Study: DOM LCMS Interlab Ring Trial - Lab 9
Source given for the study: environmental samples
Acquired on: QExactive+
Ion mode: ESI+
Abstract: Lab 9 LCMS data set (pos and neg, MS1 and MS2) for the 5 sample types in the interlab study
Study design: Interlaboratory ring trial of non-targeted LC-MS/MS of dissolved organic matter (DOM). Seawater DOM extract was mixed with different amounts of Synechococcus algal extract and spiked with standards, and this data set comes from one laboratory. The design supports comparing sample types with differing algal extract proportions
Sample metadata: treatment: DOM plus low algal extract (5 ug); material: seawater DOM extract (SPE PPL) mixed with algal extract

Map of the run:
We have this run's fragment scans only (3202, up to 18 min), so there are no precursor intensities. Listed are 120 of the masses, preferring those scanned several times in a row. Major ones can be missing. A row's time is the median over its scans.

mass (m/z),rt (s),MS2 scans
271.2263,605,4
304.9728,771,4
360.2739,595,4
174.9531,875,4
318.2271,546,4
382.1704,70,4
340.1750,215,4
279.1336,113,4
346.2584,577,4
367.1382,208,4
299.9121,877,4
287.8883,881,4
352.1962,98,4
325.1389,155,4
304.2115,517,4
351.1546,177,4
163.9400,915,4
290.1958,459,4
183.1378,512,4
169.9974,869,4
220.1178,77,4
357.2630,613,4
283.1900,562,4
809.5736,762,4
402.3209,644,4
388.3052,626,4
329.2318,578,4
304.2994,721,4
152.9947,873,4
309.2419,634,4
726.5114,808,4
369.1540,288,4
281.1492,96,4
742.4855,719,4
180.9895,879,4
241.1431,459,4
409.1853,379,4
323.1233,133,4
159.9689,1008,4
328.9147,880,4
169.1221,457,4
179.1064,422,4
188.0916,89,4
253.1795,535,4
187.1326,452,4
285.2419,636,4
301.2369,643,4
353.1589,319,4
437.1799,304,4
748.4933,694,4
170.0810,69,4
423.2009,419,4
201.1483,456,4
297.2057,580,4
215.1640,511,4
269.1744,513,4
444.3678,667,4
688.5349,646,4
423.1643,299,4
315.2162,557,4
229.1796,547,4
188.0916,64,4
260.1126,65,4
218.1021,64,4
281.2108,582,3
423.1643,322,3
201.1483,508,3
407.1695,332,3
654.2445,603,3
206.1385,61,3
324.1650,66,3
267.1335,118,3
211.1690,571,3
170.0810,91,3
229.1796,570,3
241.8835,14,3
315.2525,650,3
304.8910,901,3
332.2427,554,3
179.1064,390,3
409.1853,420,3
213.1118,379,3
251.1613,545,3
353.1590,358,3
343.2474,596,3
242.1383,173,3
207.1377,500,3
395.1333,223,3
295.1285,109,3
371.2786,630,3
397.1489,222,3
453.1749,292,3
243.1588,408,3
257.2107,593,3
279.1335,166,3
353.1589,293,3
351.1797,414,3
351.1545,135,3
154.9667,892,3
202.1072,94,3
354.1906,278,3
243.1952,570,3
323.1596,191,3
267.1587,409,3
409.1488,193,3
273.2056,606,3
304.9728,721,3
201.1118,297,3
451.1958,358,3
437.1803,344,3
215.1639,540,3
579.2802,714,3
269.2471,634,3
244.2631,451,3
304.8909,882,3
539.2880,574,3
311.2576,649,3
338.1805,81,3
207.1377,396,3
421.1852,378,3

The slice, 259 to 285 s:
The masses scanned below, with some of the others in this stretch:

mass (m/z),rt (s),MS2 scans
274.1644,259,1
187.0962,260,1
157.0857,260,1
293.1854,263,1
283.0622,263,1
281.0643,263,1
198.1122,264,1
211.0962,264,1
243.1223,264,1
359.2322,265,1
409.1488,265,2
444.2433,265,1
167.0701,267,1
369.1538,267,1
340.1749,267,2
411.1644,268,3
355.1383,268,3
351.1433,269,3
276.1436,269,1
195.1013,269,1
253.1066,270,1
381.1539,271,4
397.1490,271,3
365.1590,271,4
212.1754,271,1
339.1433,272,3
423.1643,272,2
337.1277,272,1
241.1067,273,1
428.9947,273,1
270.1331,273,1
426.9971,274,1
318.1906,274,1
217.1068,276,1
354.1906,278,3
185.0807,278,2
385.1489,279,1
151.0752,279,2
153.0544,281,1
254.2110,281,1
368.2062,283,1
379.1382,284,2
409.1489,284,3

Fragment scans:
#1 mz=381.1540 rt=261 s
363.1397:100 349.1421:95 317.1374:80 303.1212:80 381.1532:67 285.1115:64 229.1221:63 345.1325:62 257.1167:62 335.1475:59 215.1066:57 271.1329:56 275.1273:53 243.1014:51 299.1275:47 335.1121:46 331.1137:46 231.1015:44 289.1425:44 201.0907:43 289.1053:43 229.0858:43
Ion C19H25O8+, likely [M+H]+ of C19H24O8; structure open.

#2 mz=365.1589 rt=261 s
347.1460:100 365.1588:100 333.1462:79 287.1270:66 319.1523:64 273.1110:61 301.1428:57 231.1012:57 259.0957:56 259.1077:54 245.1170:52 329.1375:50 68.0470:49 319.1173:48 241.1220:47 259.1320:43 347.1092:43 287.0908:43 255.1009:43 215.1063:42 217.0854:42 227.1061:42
Ion C19H25O7+, likely [M+H]+ of C19H24O7; structure open.

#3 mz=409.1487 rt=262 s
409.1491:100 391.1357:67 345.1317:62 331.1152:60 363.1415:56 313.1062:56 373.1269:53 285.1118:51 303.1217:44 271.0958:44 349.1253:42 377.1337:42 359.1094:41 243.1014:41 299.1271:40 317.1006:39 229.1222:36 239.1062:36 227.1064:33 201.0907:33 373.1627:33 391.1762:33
Ion formula C20H25O9+; adduct and structure open. A better scan would help confirm this.

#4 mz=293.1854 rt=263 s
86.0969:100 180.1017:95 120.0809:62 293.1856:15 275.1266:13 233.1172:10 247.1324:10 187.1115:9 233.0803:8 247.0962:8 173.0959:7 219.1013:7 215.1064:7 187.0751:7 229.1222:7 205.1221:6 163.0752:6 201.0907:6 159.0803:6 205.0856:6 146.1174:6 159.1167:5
[M+H]+ of C16H24N2O3; a weak lead is COC(=O)C(Cc1ccccc1)NC(=O)C(N)CC(C)C or something close to it. Class: Carboxylic acids and derivatives.
Ranked candidates for C16H24N2O3 [M+H]+:
  COC(=O)C(Cc1ccccc1)NC(=O)C(N)CC(C)C (0.39)
  other (0.61)
Peak assignments:
  m/z 86.0969 C5H12N+
  m/z 120.0809 C8H10N+ (loss of C8H15NO3)
  m/z 146.1174 C7H16NO2+ (loss of C9H9NO)
  m/z 159.0803 C11H11O+ (loss of C5H14N2O2)
  m/z 159.1167 C12H15+ (loss of C4H10N2O3)
  m/z 163.0752 C10H11O2+ (loss of C6H14N2O)
  m/z 173.0959 C12H13O+ (loss of C4H12N2O2)
  m/z 180.1017 C10H14NO2+ (loss of C6H11NO)
  m/z 187.1115 C13H15O+ (loss of C3H10N2O2)
  m/z 201.0907 C13H13O2+
  m/z 205.0856 C12H13O3+ (loss of C4H12N2)
  m/z 205.1221 C13H17O2+ (loss of C3H8N2O)
  m/z 215.1064 C14H15O2+
  m/z 219.1013 C13H15O3+ (loss of C3H10N2)
  m/z 229.1222 C15H17O2+
  m/z 233.1172 C14H17O3+ (loss of C2H8N2)
  m/z 293.1856 C16H25N2O3+ precursor

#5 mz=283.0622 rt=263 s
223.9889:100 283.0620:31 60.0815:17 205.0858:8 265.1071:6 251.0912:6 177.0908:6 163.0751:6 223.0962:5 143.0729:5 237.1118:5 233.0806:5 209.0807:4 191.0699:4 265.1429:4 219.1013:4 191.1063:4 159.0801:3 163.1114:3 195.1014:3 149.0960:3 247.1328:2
Tentative composition C13H18BrN2+. The selected precursor is its M+2 isotope peak.

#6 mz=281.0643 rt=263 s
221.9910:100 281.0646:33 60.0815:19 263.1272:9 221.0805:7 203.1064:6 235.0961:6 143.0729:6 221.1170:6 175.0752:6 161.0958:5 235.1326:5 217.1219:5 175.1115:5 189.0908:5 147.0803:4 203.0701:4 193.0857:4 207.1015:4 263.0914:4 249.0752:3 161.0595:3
Ion C13H18BrN2+, likely [M]+ of C13H18BrN2; structure open.
Ranked candidates for C13H18BrN2 [M]+:
  2-(5-bromo-1H-indol-3-yl)ethyl-trimethylazanium, C[N+](C)(C)CCc1c[nH]c2ccc(Br)cc12 (0.16)
  C[N+](C)(C)CCc1c[nH]c2cc(Br)ccc12 (in silico) (0.05)
  other (0.79)
Peak assignments:
  m/z 60.0815 C3H10N+
  m/z 221.9910 C10H9BrN+ (loss of C3H9N)
  m/z 281.0646 C13H18BrN2+ precursor

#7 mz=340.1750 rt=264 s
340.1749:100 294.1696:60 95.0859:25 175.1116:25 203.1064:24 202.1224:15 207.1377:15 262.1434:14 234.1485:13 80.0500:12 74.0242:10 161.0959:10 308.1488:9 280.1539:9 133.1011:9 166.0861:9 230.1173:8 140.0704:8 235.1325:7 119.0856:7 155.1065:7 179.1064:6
Ion C17H26NO6+, likely [M+H]+ of C17H25NO6; structure open. Class: Carboxylic acids and derivatives.
Peak assignments:
  m/z 74.0242 C2H4NO2+
  m/z 80.0500 C5H6N+
  m/z 95.0859 C7H11+
  m/z 119.0856 C9H11+
  m/z 133.1011 C10H13+
  m/z 140.0704 C7H10NO2+
  m/z 155.1065 C9H15O2+ (loss of C8H11NO4)
  m/z 161.0959 C11H13O+ (loss of C6H13NO5)
  m/z 166.0861 C9H12NO2+ (loss of C8H14O4)
  m/z 175.1116 C12H15O+ (loss of C5H11NO5)
  m/z 179.1064 C11H15O2+ (loss of C6H11NO4)
  m/z 202.1224 C13H16NO+ (loss of C4H10O5)
  m/z 203.1064 C13H15O2+ (loss of C4H11NO4)
  m/z 207.1377 C13H19O2+ (loss of C4H7NO4)
  m/z 230.1173 C14H16NO2+
  m/z 234.1485 C14H20NO2+ (loss of C3H6O4)
  m/z 235.1325 C14H19O3+ (loss of C3H7NO3)
  m/z 262.1434 C15H20NO3+ (loss of C2H6O3)
  m/z 340.1749 C17H26NO6+ precursor

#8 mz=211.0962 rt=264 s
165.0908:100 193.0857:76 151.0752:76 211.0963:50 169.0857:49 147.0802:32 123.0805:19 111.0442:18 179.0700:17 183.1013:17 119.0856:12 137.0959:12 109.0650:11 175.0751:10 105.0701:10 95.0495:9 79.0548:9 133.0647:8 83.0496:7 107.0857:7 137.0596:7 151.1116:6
Ion C11H15O4+, likely [M+H]+ of C11H14O4; structure open.
Peak assignments:
  m/z 79.0548 C6H7+ (loss of C5H8O4)
  m/z 83.0496 C5H7O+ (loss of C6H8O3)
  m/z 95.0495 C6H7O+ (loss of C5H8O3)
  m/z 105.0701 C8H9+ (loss of C3H6O4)
  m/z 107.0857 C8H11+ (loss of C3H4O4)
  m/z 109.0650 C7H9O+ (loss of C4H6O3)
  m/z 111.0442 C6H7O2+ (loss of C5H8O2)
  m/z 119.0856 C9H11+ (loss of C2H4O4)
  m/z 123.0805 C8H11O+ (loss of C3H4O3)
  m/z 133.0647 C9H9O+ (loss of C2H6O3)
  m/z 137.0596 C8H9O2+ (loss of C3H6O2)
  m/z 137.0959 C9H13O+ (loss of C2H2O3)
  m/z 147.0802 C10H11O+ (loss of CH2O2 + H2O)
  m/z 151.0752 C9H11O2+ (loss of C2H4O2)
  m/z 165.0908 C10H13O2+ (loss of CH2O2)
  m/z 169.0857 C9H13O3+ (loss of C2H2O)
  m/z 175.0751 C11H11O2+ (loss of 2 H2O)
  m/z 179.0700 C10H11O3+ (loss of CH4O)
  m/z 183.1013 C10H15O3+ (loss of CO)
  m/z 193.0857 C11H13O3+ (loss of H2O)
  m/z 211.0963 C11H15O4+ precursor

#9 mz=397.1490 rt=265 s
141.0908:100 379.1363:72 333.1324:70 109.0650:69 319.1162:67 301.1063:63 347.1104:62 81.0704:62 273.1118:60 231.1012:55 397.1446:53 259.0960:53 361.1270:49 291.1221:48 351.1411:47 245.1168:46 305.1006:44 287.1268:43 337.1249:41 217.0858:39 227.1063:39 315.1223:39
Ion C19H25O9+, likely [M+H]+ of C19H24O9; structure open.

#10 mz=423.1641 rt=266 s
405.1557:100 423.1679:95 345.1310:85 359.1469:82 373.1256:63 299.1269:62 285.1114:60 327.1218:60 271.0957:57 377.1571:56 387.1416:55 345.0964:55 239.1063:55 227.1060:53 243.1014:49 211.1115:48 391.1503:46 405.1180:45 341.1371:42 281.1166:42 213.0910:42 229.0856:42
Ion formula C21H27O9+; adduct and structure open. A better scan would help confirm this.

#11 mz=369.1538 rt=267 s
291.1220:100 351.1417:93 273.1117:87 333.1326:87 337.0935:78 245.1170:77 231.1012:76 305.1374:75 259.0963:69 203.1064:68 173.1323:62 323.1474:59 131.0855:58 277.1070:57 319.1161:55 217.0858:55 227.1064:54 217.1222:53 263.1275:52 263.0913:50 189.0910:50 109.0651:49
Ion C18H25O8+, likely [M+H]+ of C18H24O8; structure open.
Peak assignments:
  m/z 109.0651 C7H9O+
  m/z 131.0855 C10H11+
  m/z 173.1323 C13H17+ (loss of C5H8O8)
  m/z 189.0910 C12H13O2+ (loss of C6H12O6)
  m/z 203.1064 C13H15O2+ (loss of C5H10O6)
  m/z 217.0858 C13H13O3+ (loss of C5H12O5)
  m/z 217.1222 C14H17O2+ (loss of C4H8O6)
  m/z 227.1064 C15H15O2+
  m/z 231.1012 C14H15O3+ (loss of C4H10O5)
  m/z 245.1170 C15H17O3+ (loss of C3H8O5)
  m/z 259.0963 C15H15O4+
  m/z 263.0913 C14H15O5+ (loss of C4H10O3)
  m/z 263.1275 C15H19O4+ (loss of C3H6O4)
  m/z 277.1070 C15H17O5+ (loss of C3H8O3)

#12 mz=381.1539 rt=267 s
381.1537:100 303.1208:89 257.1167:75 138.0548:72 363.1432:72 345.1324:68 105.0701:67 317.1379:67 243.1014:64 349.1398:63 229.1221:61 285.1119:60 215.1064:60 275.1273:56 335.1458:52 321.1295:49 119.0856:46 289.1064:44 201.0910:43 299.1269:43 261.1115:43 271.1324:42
Ion C19H25O8+, likely [M+H]+ of C19H24O8; structure open.

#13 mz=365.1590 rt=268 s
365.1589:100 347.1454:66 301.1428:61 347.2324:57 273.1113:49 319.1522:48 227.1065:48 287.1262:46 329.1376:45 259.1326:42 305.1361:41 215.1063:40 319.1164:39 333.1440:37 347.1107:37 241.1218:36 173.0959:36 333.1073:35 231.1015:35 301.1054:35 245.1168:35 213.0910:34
Ion formula C19H25O7+; adduct and structure open. A better scan would help confirm this.

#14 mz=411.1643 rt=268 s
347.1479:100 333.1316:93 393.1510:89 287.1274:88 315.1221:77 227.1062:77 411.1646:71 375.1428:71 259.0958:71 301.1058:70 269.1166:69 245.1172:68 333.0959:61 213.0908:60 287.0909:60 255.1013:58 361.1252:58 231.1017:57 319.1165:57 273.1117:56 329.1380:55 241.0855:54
Ion C20H27O9+, likely [M+H]+ of C20H26O9; structure open.

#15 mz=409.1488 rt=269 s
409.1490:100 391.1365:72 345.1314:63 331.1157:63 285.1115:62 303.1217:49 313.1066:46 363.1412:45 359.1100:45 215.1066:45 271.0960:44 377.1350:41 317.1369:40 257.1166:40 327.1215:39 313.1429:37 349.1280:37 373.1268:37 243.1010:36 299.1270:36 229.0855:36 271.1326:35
Ion formula C20H25O9+; adduct and structure open. A better scan would help confirm this.

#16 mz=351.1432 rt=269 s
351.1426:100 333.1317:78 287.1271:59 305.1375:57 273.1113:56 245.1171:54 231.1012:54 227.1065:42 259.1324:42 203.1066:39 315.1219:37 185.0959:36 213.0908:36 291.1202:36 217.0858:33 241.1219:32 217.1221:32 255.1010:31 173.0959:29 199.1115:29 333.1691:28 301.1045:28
Appears at about the same time as scan 11, and the two masses fit one molecule, C18H24O8, as [M+H]+ there and [M+H-H2O]+ here. So this ion is probably C18H23O7+.
Peak assignments:
  m/z 173.0959 C12H13O+ (loss of C6H10O6)
  m/z 185.0959 C13H13O+ (loss of C5H10O6)
  m/z 199.1115 C14H15O+ (loss of C4H8O6)
  m/z 203.1066 C13H15O2+ (loss of C5H8O5)
  m/z 213.0908 C14H13O2+ (loss of C4H10O5)
  m/z 217.0858 C13H13O3+ (loss of C5H10O4)
  m/z 217.1221 C14H17O2+ (loss of C4H6O5)
  m/z 227.1065 C15H15O2+ (loss of C3H8O5)
  m/z 231.1012 C14H15O3+ (loss of C4H8O4)
  m/z 241.1219 C16H17O2+ (loss of C2H6O5)
  m/z 245.1171 C15H17O3+ (loss of C3H6O4)
  m/z 351.1426 C18H23O7+ precursor

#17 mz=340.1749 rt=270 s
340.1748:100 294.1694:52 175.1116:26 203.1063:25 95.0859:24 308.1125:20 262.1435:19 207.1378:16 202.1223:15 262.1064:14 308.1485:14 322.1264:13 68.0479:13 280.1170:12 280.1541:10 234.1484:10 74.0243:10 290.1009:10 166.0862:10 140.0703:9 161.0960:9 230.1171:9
Ion C17H26NO6+, likely [M+H]+ of C17H25NO6; structure open. Class: Carboxylic acids and derivatives.
Peak assignments:
  m/z 74.0243 C2H4NO2+
  m/z 95.0859 C7H11+
  m/z 140.0703 C7H10NO2+
  m/z 161.0960 C11H13O+ (loss of C6H13NO5)
  m/z 166.0862 C9H12NO2+ (loss of C8H14O4)
  m/z 175.1116 C12H15O+ (loss of C5H11NO5)
  m/z 202.1223 C13H16NO+ (loss of C4H10O5)
  m/z 203.1063 C13H15O2+ (loss of C4H11NO4)
  m/z 207.1378 C13H19O2+ (loss of C4H7NO4)
  m/z 230.1171 C14H16NO2+
  m/z 234.1484 C14H20NO2+ (loss of C3H6O4)
  m/z 262.1435 C15H20NO3+ (loss of C2H6O3)
  m/z 280.1541 C15H22NO4+ (loss of C2H4O2)
  m/z 340.1748 C17H26NO6+ precursor

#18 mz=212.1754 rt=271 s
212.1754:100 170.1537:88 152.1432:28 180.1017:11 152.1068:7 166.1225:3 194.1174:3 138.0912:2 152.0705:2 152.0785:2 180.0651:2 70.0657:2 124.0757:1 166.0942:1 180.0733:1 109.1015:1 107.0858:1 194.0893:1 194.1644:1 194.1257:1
Ion C11H22N3O+, likely [M+H]+ of C11H21N3O; structure open.
Peak assignments:
  m/z 152.1068 C9H14NO+ (loss of C2H8N2)
  m/z 152.1432 C10H18N+ (loss of CH4N2O)
  m/z 170.1537 C10H20NO+ (loss of CH2N2)
  m/z 212.1754 C11H22N3O+ precursor

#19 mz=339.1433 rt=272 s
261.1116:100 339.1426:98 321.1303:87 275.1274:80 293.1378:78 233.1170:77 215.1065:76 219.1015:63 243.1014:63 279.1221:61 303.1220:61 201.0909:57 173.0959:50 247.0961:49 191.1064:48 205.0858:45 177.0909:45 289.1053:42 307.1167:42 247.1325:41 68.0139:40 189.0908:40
Ion C17H23O7+, likely [M+H]+ of C17H22O7; structure open.
Peak assignments:
  m/z 173.0959 C12H13O+ (loss of C5H10O6)
  m/z 177.0909 C11H13O2+ (loss of C6H10O5)
  m/z 189.0908 C12H13O2+ (loss of C5H10O5)
  m/z 191.1064 C12H15O2+ (loss of C5H8O5)
  m/z 201.0909 C13H13O2+ (loss of C4H10O5)
  m/z 205.0858 C12H13O3+ (loss of C5H10O4)
  m/z 215.1065 C14H15O2+ (loss of C3H8O5)
  m/z 219.1015 C13H15O3+ (loss of C4H8O4)
  m/z 233.1170 C14H17O3+ (loss of C3H6O4)
  m/z 243.1014 C15H15O3+
  m/z 247.0961 C14H15O4+ (loss of C3H8O3)
  m/z 247.1325 C15H19O3+ (loss of C2H4O4)
  m/z 339.1426 C17H23O7+ precursor

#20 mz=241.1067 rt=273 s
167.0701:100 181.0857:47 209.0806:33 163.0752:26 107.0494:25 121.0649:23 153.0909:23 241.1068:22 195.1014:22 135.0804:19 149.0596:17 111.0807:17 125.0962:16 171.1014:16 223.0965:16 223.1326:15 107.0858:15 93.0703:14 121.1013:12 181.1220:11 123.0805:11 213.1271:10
Ion C12H17O5+, likely [M+H]+ of C12H16O5; structure open.
Peak assignments:
  m/z 93.0703 C7H9+ (loss of C5H8O5)
  m/z 107.0494 C7H7O+ (loss of C5H10O4)
  m/z 107.0858 C8H11+ (loss of C4H6O5)
  m/z 111.0807 C7H11O+ (loss of C5H6O4)
  m/z 121.0649 C8H9O+ (loss of C4H8O4)
  m/z 121.1013 C9H13+ (loss of C3H4O5)
  m/z 123.0805 C8H11O+ (loss of C4H6O4)
  m/z 125.0962 C8H13O+ (loss of C4H4O4)
  m/z 135.0804 C9H11O+ (loss of C3H6O4)
  m/z 149.0596 C9H9O2+ (loss of C3H8O3)
  m/z 153.0909 C9H13O2+ (loss of C3H4O3)
  m/z 163.0752 C10H11O2+ (loss of C2H6O3)
  m/z 167.0701 C9H11O3+ (loss of C3H6O2)
  m/z 171.1014 C9H15O3+ (loss of C3H2O2)
  m/z 181.0857 C10H13O3+ (loss of C2H4O2)
  m/z 195.1014 C11H15O3+ (loss of CH2O2)
  m/z 209.0806 C11H13O4+ (loss of CH4O)
  m/z 223.0965 C12H15O4+ (loss of H2O)
  m/z 241.1068 C12H17O5+ precursor

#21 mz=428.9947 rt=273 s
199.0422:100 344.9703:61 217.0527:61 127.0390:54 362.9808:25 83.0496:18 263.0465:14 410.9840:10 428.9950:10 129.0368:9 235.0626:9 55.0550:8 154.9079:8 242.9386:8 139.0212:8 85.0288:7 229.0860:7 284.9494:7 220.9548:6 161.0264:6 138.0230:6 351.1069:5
Fragments with one fitting formula: 127.0390 C6H7O3+, 85.0288 C4H5O2+, 83.0496 C5H7O+.

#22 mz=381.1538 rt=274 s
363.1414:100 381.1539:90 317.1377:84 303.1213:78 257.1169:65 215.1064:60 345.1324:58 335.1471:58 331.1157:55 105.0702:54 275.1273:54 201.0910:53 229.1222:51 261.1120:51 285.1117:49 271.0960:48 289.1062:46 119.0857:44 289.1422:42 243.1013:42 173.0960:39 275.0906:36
Ion C19H25O8+, likely [M+H]+ of C19H24O8; structure open.

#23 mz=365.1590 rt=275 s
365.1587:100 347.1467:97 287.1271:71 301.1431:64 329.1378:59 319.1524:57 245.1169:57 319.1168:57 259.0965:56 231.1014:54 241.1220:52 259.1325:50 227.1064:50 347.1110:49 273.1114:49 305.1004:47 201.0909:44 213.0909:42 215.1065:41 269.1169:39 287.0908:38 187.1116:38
Ion C19H25O7+, likely [M+H]+ of C19H24O7; structure open.
Peak assignments:
  m/z 187.1116 C13H15O+ (loss of C6H10O6)
  m/z 201.0909 C13H13O2+ (loss of C6H12O5)
  m/z 213.0909 C14H13O2+ (loss of C5H12O5)
  m/z 215.1065 C14H15O2+ (loss of C5H10O5)
  m/z 227.1064 C15H15O2+ (loss of C4H10O5)
  m/z 231.1014 C14H15O3+ (loss of C5H10O4)
  m/z 241.1220 C16H17O2+ (loss of C3H8O5)
  m/z 245.1169 C15H17O3+ (loss of C4H8O4)
  m/z 259.0965 C15H15O4+ (loss of C4H10O3)
  m/z 259.1325 C16H19O3+ (loss of C3H6O4)
  m/z 269.1169 C17H17O3+
  m/z 365.1587 C19H25O7+ precursor

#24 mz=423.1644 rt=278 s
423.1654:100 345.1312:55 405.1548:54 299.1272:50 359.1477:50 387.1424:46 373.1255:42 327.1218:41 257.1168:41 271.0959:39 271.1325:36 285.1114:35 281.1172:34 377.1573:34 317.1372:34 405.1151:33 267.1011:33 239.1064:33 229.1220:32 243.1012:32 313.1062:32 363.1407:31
Ion C21H27O9+, likely [M+H]+ of C21H26O9; structure open.

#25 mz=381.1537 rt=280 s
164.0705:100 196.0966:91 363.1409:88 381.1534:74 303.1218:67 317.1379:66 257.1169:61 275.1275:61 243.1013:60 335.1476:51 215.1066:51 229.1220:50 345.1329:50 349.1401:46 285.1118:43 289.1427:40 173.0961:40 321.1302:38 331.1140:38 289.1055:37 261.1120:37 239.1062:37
Ion C19H25O8+, likely [M+H]+ of C19H24O8; structure open.
Peak assignments:
  m/z 173.0961 C12H13O+
  m/z 215.1066 C14H15O2+ (loss of C5H10O6)
  m/z 229.1220 C15H17O2+ (loss of C4H8O6)
  m/z 239.1062 C16H15O2+
  m/z 243.1013 C15H15O3+ (loss of C4H10O5)
  m/z 257.1169 C16H17O3+ (loss of C3H8O5)
  m/z 261.1120 C15H17O4+ (loss of C4H8O4)
  m/z 275.1275 C16H19O4+ (loss of C3H6O4)
  m/z 285.1118 C17H17O4+
  m/z 381.1534 C19H25O8+ precursor

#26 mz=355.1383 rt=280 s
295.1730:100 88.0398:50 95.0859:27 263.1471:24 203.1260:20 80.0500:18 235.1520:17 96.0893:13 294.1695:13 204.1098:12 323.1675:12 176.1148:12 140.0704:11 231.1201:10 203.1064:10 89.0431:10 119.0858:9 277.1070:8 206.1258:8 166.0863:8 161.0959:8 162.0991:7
Ion formula C17H23O8+; adduct and structure open. A better scan would help confirm this.

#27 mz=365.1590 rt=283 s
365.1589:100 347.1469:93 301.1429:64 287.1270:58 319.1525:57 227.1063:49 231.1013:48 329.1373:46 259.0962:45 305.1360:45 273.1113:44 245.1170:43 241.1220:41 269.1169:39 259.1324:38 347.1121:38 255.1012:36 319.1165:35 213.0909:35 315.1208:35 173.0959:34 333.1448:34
Ion C19H25O7+, likely [M+H]+ of C19H24O7; structure open.
Peak assignments:
  m/z 173.0959 C12H13O+ (loss of C7H12O6)
  m/z 213.0909 C14H13O2+ (loss of C5H12O5)
  m/z 227.1063 C15H15O2+ (loss of C4H10O5)
  m/z 231.1013 C14H15O3+ (loss of C5H10O4)
  m/z 241.1220 C16H17O2+ (loss of C3H8O5)
  m/z 245.1170 C15H17O3+ (loss of C4H8O4)
  m/z 255.1012 C16H15O3+
  m/z 259.0962 C15H15O4+ (loss of C4H10O3)
  m/z 269.1169 C17H17O3+
  m/z 365.1589 C19H25O7+ precursor

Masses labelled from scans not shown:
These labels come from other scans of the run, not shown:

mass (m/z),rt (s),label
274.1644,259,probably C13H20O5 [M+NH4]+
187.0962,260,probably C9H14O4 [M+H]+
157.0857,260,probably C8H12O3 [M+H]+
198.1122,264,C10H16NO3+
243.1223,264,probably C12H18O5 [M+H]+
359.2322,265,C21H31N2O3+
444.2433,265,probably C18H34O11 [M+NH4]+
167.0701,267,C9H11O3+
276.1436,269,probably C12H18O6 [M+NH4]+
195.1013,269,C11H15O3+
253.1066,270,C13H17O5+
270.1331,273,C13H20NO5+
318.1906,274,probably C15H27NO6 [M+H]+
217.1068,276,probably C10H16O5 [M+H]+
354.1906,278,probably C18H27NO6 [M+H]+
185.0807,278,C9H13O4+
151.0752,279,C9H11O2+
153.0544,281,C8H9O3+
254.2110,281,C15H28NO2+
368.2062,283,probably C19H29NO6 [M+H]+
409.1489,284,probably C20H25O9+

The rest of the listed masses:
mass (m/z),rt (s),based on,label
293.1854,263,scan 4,"tentatively COC(=O)C(Cc1ccccc1)NC(=O)C(N)CC(C)C or an isomer, C16H24N2O3 [M+H]+"
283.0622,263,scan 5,perhaps an isotope peak of C13H18BrN2+
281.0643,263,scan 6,probably C13H18BrN2 [M]+
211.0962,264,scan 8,probably C11H14O4 [M+H]+
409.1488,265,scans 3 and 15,probably C20H25O9+
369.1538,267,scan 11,probably C18H24O8 [M+H]+
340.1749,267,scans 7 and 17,probably C17H25NO6 [M+H]+
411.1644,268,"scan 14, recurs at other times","probably C20H26O9 [M+H]+ (perhaps background, or a peak's tail)"
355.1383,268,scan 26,probably C17H23O8+
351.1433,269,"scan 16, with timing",probably [M+H-H2O]+ of the molecule that gives 369.1538 (C18H24O8)
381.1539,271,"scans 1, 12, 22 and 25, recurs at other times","probably C19H24O8 [M+H]+ (perhaps background, or a peak's tail)"
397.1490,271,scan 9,probably C19H24O9 [M+H]+
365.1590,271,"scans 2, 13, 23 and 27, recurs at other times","probably C19H24O7 [M+H]+ (perhaps background, or a peak's tail)"
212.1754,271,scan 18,probably C11H21N3O [M+H]+
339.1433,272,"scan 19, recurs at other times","probably C17H22O7 [M+H]+ (perhaps background, or a peak's tail)"
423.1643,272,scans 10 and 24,probably C21H26O9 [M+H]+
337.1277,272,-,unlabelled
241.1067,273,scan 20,probably C12H16O5 [M+H]+
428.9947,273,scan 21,unlabelled
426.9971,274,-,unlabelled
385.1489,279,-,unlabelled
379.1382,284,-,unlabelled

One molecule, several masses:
- At 267 s, 2 masses probably come from one molecule, C18H24O8: 369.1538 [M+H]+ and 351.1433 [M+H-H2O]+.